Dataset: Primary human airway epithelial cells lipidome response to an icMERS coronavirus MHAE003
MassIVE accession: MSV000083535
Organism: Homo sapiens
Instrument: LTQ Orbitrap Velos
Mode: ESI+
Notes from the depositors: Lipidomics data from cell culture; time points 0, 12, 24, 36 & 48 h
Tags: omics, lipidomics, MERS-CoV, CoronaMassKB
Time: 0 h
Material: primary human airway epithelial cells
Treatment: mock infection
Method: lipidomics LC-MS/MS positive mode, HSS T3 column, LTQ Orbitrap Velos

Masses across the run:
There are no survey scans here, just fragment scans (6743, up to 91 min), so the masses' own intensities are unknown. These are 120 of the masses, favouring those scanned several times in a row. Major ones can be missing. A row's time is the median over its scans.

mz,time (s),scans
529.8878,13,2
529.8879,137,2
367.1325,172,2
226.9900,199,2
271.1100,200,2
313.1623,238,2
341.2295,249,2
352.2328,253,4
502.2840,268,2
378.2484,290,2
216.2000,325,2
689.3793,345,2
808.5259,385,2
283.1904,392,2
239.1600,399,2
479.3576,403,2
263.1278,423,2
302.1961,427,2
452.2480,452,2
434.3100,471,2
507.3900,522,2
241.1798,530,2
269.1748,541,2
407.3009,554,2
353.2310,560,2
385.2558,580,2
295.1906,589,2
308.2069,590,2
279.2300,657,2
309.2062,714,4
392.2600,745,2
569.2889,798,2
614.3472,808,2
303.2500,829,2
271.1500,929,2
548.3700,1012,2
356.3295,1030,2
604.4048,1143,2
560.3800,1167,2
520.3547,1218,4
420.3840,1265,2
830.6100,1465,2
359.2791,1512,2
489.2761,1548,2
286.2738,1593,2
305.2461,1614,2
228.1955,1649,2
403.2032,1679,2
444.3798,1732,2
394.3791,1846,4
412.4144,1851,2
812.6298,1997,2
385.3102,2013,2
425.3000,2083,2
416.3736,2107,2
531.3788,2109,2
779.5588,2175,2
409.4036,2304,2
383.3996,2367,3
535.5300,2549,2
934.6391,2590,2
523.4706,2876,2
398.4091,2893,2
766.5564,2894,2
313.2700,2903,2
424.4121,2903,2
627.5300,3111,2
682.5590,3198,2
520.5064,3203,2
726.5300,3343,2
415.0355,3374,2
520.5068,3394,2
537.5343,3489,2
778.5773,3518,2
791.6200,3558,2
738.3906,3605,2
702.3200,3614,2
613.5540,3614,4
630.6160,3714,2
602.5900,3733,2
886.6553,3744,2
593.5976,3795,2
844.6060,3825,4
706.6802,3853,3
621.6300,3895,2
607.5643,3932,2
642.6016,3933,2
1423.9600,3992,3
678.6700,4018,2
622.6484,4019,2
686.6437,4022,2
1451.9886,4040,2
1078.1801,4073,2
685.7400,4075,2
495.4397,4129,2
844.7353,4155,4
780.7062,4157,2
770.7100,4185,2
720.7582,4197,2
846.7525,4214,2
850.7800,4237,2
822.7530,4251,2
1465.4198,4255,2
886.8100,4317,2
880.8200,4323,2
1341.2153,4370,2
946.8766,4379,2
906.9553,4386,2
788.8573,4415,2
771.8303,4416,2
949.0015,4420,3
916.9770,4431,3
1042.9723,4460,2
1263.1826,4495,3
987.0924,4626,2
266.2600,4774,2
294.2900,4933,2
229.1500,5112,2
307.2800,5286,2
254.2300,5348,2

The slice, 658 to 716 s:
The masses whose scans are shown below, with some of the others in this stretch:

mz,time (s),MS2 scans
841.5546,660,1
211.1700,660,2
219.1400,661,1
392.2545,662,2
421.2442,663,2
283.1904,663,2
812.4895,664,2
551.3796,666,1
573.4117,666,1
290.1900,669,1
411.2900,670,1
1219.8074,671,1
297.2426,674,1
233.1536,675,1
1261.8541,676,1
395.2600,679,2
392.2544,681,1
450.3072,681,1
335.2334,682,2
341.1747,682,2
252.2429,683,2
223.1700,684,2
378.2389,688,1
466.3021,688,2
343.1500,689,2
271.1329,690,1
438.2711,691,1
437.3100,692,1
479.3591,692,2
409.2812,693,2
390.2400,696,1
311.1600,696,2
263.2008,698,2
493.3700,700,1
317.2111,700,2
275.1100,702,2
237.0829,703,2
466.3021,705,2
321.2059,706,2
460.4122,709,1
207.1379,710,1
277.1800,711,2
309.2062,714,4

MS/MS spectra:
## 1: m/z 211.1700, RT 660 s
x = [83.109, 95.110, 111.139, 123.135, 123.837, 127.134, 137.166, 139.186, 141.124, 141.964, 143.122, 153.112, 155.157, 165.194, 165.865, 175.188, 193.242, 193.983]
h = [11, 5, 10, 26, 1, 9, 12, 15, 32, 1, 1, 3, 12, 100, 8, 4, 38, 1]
Composition C13H23O2+; not identified further. This scan alone may not settle the call. Much of the strong signal is not assigned to this ion.

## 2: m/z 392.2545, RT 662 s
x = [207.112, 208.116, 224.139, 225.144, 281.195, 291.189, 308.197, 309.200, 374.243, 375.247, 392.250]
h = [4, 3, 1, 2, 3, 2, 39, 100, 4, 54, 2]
Best ion formula, uncertain: C21H34N3O4+. This scan alone may not settle the call. Much of the strong signal is not assigned to this ion.

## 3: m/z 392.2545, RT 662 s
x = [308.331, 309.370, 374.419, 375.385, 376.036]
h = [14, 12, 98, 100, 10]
Best ion formula, uncertain: C21H34N3O4+. This scan alone may not settle the call. Much of the strong signal is not assigned to this ion.

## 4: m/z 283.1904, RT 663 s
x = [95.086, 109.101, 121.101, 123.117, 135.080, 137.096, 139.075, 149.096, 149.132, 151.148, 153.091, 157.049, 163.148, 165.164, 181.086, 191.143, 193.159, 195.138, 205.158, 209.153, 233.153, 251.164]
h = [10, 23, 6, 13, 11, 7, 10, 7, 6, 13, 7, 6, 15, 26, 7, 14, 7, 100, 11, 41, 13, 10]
Likely formula C16H26O4 ([M+H]+, ion C16H27O4+).
Peak formulas, by exact mass:
  251.164 C15H23O3+
  233.153 C15H21O2+
  209.153 C13H21O2+
  205.158 C14H21O+
  195.138 C12H19O2+
  193.159 C13H21O+
  191.143 C13H19O+
  181.086 C10H13O3+
  165.164 C12H21+
  163.148 C12H19+
  157.049 C7H9O4+
  153.091 C9H13O2+
  151.148 C11H19+
  149.132 C11H17+
  149.096 C10H13O+
  139.075 C8H11O2+
  137.096 C9H13O+
  135.080 C9H11O+
  123.117 C9H15+
  121.101 C9H13+
  109.101 C8H13+
  95.086 C7H11+

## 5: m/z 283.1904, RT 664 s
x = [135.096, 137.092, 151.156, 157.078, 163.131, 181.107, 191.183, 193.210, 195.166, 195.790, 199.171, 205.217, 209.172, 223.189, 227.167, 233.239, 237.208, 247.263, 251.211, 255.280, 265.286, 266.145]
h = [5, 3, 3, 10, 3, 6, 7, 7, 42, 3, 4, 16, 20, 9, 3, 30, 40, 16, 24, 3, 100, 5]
Best ion formula, uncertain: C16H27O4+. This scan alone may not settle the call. Much of the strong signal is not assigned to this ion.

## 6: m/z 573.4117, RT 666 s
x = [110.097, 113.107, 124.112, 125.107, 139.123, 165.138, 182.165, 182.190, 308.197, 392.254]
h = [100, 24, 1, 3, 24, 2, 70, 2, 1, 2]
Low-mass fragments fit 139.123 C8H15N2+, 113.107 C6H13N2+, 110.097 C7H12N+.

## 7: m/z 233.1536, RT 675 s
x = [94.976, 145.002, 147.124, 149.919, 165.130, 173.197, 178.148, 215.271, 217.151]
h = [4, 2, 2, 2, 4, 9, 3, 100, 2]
Best ion formula, uncertain: C15H21O2+. This scan alone may not settle the call. Much of the strong signal is not assigned to this ion.

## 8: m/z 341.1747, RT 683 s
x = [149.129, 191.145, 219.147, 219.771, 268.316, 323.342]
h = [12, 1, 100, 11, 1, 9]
Composition C21H25O4+; not identified further. This scan alone may not settle the call. Much of the strong signal is not assigned to this ion.

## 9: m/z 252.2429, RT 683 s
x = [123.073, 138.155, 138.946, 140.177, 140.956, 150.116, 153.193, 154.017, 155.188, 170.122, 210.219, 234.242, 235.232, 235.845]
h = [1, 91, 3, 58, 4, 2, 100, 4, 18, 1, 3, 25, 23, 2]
Composition C15H30N3+; not identified further. This scan alone may not settle the call. Much of the strong signal is not assigned to this ion.

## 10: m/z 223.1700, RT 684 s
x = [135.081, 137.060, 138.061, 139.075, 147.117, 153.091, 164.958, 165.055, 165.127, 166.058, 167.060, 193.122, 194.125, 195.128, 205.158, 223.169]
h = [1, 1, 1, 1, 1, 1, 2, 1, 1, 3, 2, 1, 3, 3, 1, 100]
Low-mass fragments fit 147.117 C11H15+, 135.081 C9H11O+.

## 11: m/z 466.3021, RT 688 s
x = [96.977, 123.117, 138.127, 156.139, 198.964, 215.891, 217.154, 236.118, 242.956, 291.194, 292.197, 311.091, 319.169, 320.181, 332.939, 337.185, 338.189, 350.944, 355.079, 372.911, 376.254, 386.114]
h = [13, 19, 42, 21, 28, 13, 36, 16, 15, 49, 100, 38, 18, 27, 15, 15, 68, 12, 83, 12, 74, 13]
Low-mass fragments fit 156.139 C9H18NO+, 138.127 C9H16N+, 123.117 C9H15+.

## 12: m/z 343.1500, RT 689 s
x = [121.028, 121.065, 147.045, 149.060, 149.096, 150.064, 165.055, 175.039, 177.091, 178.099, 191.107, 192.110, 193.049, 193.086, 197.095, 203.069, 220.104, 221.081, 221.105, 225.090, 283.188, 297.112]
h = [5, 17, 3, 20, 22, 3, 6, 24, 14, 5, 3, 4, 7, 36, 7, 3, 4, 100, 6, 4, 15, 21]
Ranked ion formulas (unconfirmed): C15H23N2O7+, score 0.09.

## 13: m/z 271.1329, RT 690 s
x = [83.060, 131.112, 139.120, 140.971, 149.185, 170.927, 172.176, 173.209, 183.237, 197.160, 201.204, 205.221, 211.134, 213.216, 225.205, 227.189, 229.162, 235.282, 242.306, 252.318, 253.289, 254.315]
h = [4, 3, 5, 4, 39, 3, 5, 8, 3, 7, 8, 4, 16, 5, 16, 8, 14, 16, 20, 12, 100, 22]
Composition C17H19O3+; not identified further. This scan alone may not settle the call. Much of the strong signal is not assigned to this ion.

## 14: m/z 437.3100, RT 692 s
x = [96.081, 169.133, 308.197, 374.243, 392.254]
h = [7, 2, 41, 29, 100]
Best ion formula, uncertain: C23H41N4O4+.
Peak formulas, by exact mass:
  392.254 C21H34N3O4+
  374.243 C21H32N3O3+
  308.197 C16H26N3O3+
  96.081 C6H10N+

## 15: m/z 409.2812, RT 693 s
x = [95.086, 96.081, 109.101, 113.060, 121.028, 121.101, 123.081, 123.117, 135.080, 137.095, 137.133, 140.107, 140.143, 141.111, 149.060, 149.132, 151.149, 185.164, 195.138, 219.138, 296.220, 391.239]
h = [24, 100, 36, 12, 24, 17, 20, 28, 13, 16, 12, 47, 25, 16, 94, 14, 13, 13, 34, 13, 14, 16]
Low-mass fragments fit 151.149 C11H19+, 149.132 C11H17+, 140.143 C9H18N+, 137.133 C10H17+, 123.117 C9H15+, 121.101 C9H13+, 113.060 C6H9O2+, 109.101 C8H13+, 96.081 C6H10N+, 95.086 C7H11+.

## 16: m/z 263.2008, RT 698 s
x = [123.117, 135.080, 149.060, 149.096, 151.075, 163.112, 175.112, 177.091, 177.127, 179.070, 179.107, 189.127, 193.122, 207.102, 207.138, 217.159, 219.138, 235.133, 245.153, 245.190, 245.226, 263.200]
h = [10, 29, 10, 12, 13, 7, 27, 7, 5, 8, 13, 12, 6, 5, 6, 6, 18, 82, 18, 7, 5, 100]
Best ion formula, uncertain: C17H27O2+.
Peak formulas, by exact mass:
  263.200 C17H27O2+ precursor
  245.190 C17H25O+
  219.138 C14H19O2+
  217.159 C15H21O+
  207.138 C13H19O2+
  193.122 C12H17O2+
  189.127 C13H17O+
  179.107 C11H15O2+
  177.127 C12H17O+
  177.091 C11H13O2+
  175.112 C12H15O+
  163.112 C11H15O+
  151.075 C9H11O2+
  149.096 C10H13O+
  149.060 C9H9O2+
  135.080 C9H11O+
  123.117 C9H15+

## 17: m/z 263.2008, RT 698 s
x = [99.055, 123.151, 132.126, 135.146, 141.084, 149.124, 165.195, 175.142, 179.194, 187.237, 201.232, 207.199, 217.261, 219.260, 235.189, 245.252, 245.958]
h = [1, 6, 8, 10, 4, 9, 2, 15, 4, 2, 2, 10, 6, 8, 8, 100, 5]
Best ion formula, uncertain: C17H27O2+. This scan alone may not settle the call. Much of the strong signal is not assigned to this ion.

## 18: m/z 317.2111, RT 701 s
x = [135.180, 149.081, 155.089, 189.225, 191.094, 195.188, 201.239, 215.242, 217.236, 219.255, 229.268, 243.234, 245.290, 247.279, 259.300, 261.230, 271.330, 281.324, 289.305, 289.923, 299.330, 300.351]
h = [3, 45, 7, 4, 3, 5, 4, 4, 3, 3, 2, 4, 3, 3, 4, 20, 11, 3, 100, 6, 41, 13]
Composition C20H29O3+; not identified further. This scan alone may not settle the call. Much of the strong signal is not assigned to this ion.

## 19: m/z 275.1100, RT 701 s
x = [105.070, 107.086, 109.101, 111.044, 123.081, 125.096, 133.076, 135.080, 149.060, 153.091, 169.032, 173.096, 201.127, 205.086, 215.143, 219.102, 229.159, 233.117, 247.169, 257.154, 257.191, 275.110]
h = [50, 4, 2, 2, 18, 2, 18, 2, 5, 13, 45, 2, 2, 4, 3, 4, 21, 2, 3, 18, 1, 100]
Low-mass fragments fit 133.076 C8H9N2+, 107.086 C8H11+, 105.070 C8H9+.

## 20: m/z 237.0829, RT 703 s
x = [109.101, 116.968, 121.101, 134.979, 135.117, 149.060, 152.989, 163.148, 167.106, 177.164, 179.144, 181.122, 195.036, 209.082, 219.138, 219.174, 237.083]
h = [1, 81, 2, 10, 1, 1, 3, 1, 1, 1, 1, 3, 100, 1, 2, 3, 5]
Likely inorganic or metal-containing ion.

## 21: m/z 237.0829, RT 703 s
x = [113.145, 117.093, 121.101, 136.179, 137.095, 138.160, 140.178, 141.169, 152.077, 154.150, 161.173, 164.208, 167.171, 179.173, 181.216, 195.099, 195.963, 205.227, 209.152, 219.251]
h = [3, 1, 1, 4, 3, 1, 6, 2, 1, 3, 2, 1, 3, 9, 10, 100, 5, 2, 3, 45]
Likely inorganic or metal-containing ion. This scan alone may not settle the call.

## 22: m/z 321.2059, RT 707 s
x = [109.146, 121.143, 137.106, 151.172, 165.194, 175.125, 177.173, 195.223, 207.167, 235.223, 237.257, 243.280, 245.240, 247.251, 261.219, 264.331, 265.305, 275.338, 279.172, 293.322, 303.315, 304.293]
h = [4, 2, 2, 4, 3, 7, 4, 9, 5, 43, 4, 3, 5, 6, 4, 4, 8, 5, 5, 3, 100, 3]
Best ion formula, uncertain: C19H29O4+. This scan alone may not settle the call. Much of the strong signal is not assigned to this ion.

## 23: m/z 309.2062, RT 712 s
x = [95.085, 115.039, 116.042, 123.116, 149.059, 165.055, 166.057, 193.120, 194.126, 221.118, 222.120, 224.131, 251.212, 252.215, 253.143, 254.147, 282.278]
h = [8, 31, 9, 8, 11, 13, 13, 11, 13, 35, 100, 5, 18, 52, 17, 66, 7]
Composition C18H29O4+; not identified further. This scan alone may not settle the call. Much of the strong signal is not assigned to this ion.

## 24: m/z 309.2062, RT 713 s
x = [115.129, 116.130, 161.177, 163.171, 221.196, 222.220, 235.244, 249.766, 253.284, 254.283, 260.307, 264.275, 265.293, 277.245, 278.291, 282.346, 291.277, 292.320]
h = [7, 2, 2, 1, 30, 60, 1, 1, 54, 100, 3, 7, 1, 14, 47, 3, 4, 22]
Composition C18H29O4+; not identified further. This scan alone may not settle the call. Much of the strong signal is not assigned to this ion.

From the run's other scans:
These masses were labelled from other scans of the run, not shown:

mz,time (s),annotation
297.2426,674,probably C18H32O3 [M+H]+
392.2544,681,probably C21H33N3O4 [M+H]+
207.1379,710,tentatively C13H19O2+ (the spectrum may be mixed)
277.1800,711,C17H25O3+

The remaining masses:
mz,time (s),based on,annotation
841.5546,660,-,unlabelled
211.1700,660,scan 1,probably C13H23O2+ (the spectrum may be mixed)
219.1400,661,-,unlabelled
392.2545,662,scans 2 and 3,tentatively C21H34N3O4+ (the spectrum may be mixed)
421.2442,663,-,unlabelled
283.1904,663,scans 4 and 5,probably C16H26O4 [M+H]+
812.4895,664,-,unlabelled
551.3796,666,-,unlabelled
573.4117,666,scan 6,unlabelled
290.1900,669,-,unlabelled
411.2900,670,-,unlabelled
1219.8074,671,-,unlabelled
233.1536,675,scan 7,tentatively C15H21O2+ (the spectrum may be mixed)
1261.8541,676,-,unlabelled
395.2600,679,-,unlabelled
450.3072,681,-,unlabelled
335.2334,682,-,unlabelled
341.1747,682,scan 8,probably C21H25O4+ (the spectrum may be mixed)
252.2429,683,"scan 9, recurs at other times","probably C15H30N3+ (the spectrum may be mixed) (perhaps background, or a peak's tail)"
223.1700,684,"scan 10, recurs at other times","unlabelled (perhaps background, or a peak's tail)"
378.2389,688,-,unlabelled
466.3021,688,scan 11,unlabelled
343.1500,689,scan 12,unlabelled
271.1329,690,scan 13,probably C17H19O3+ (the spectrum may be mixed)
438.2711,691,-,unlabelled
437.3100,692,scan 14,tentatively C23H41N4O4+
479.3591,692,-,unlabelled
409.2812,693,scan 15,unlabelled
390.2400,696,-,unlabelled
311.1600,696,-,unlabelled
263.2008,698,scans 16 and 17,tentatively C17H27O2+
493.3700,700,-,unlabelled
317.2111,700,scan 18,probably C20H29O3+ (the spectrum may be mixed)
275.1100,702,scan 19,unlabelled
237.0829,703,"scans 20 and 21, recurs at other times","probably an inorganic or metal-containing ion (perhaps background, or a peak's tail)"
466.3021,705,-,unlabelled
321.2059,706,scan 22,tentatively C19H29O4+ (the spectrum may be mixed)
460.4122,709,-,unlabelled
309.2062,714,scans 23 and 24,probably C18H29O4+ (the spectrum may be mixed)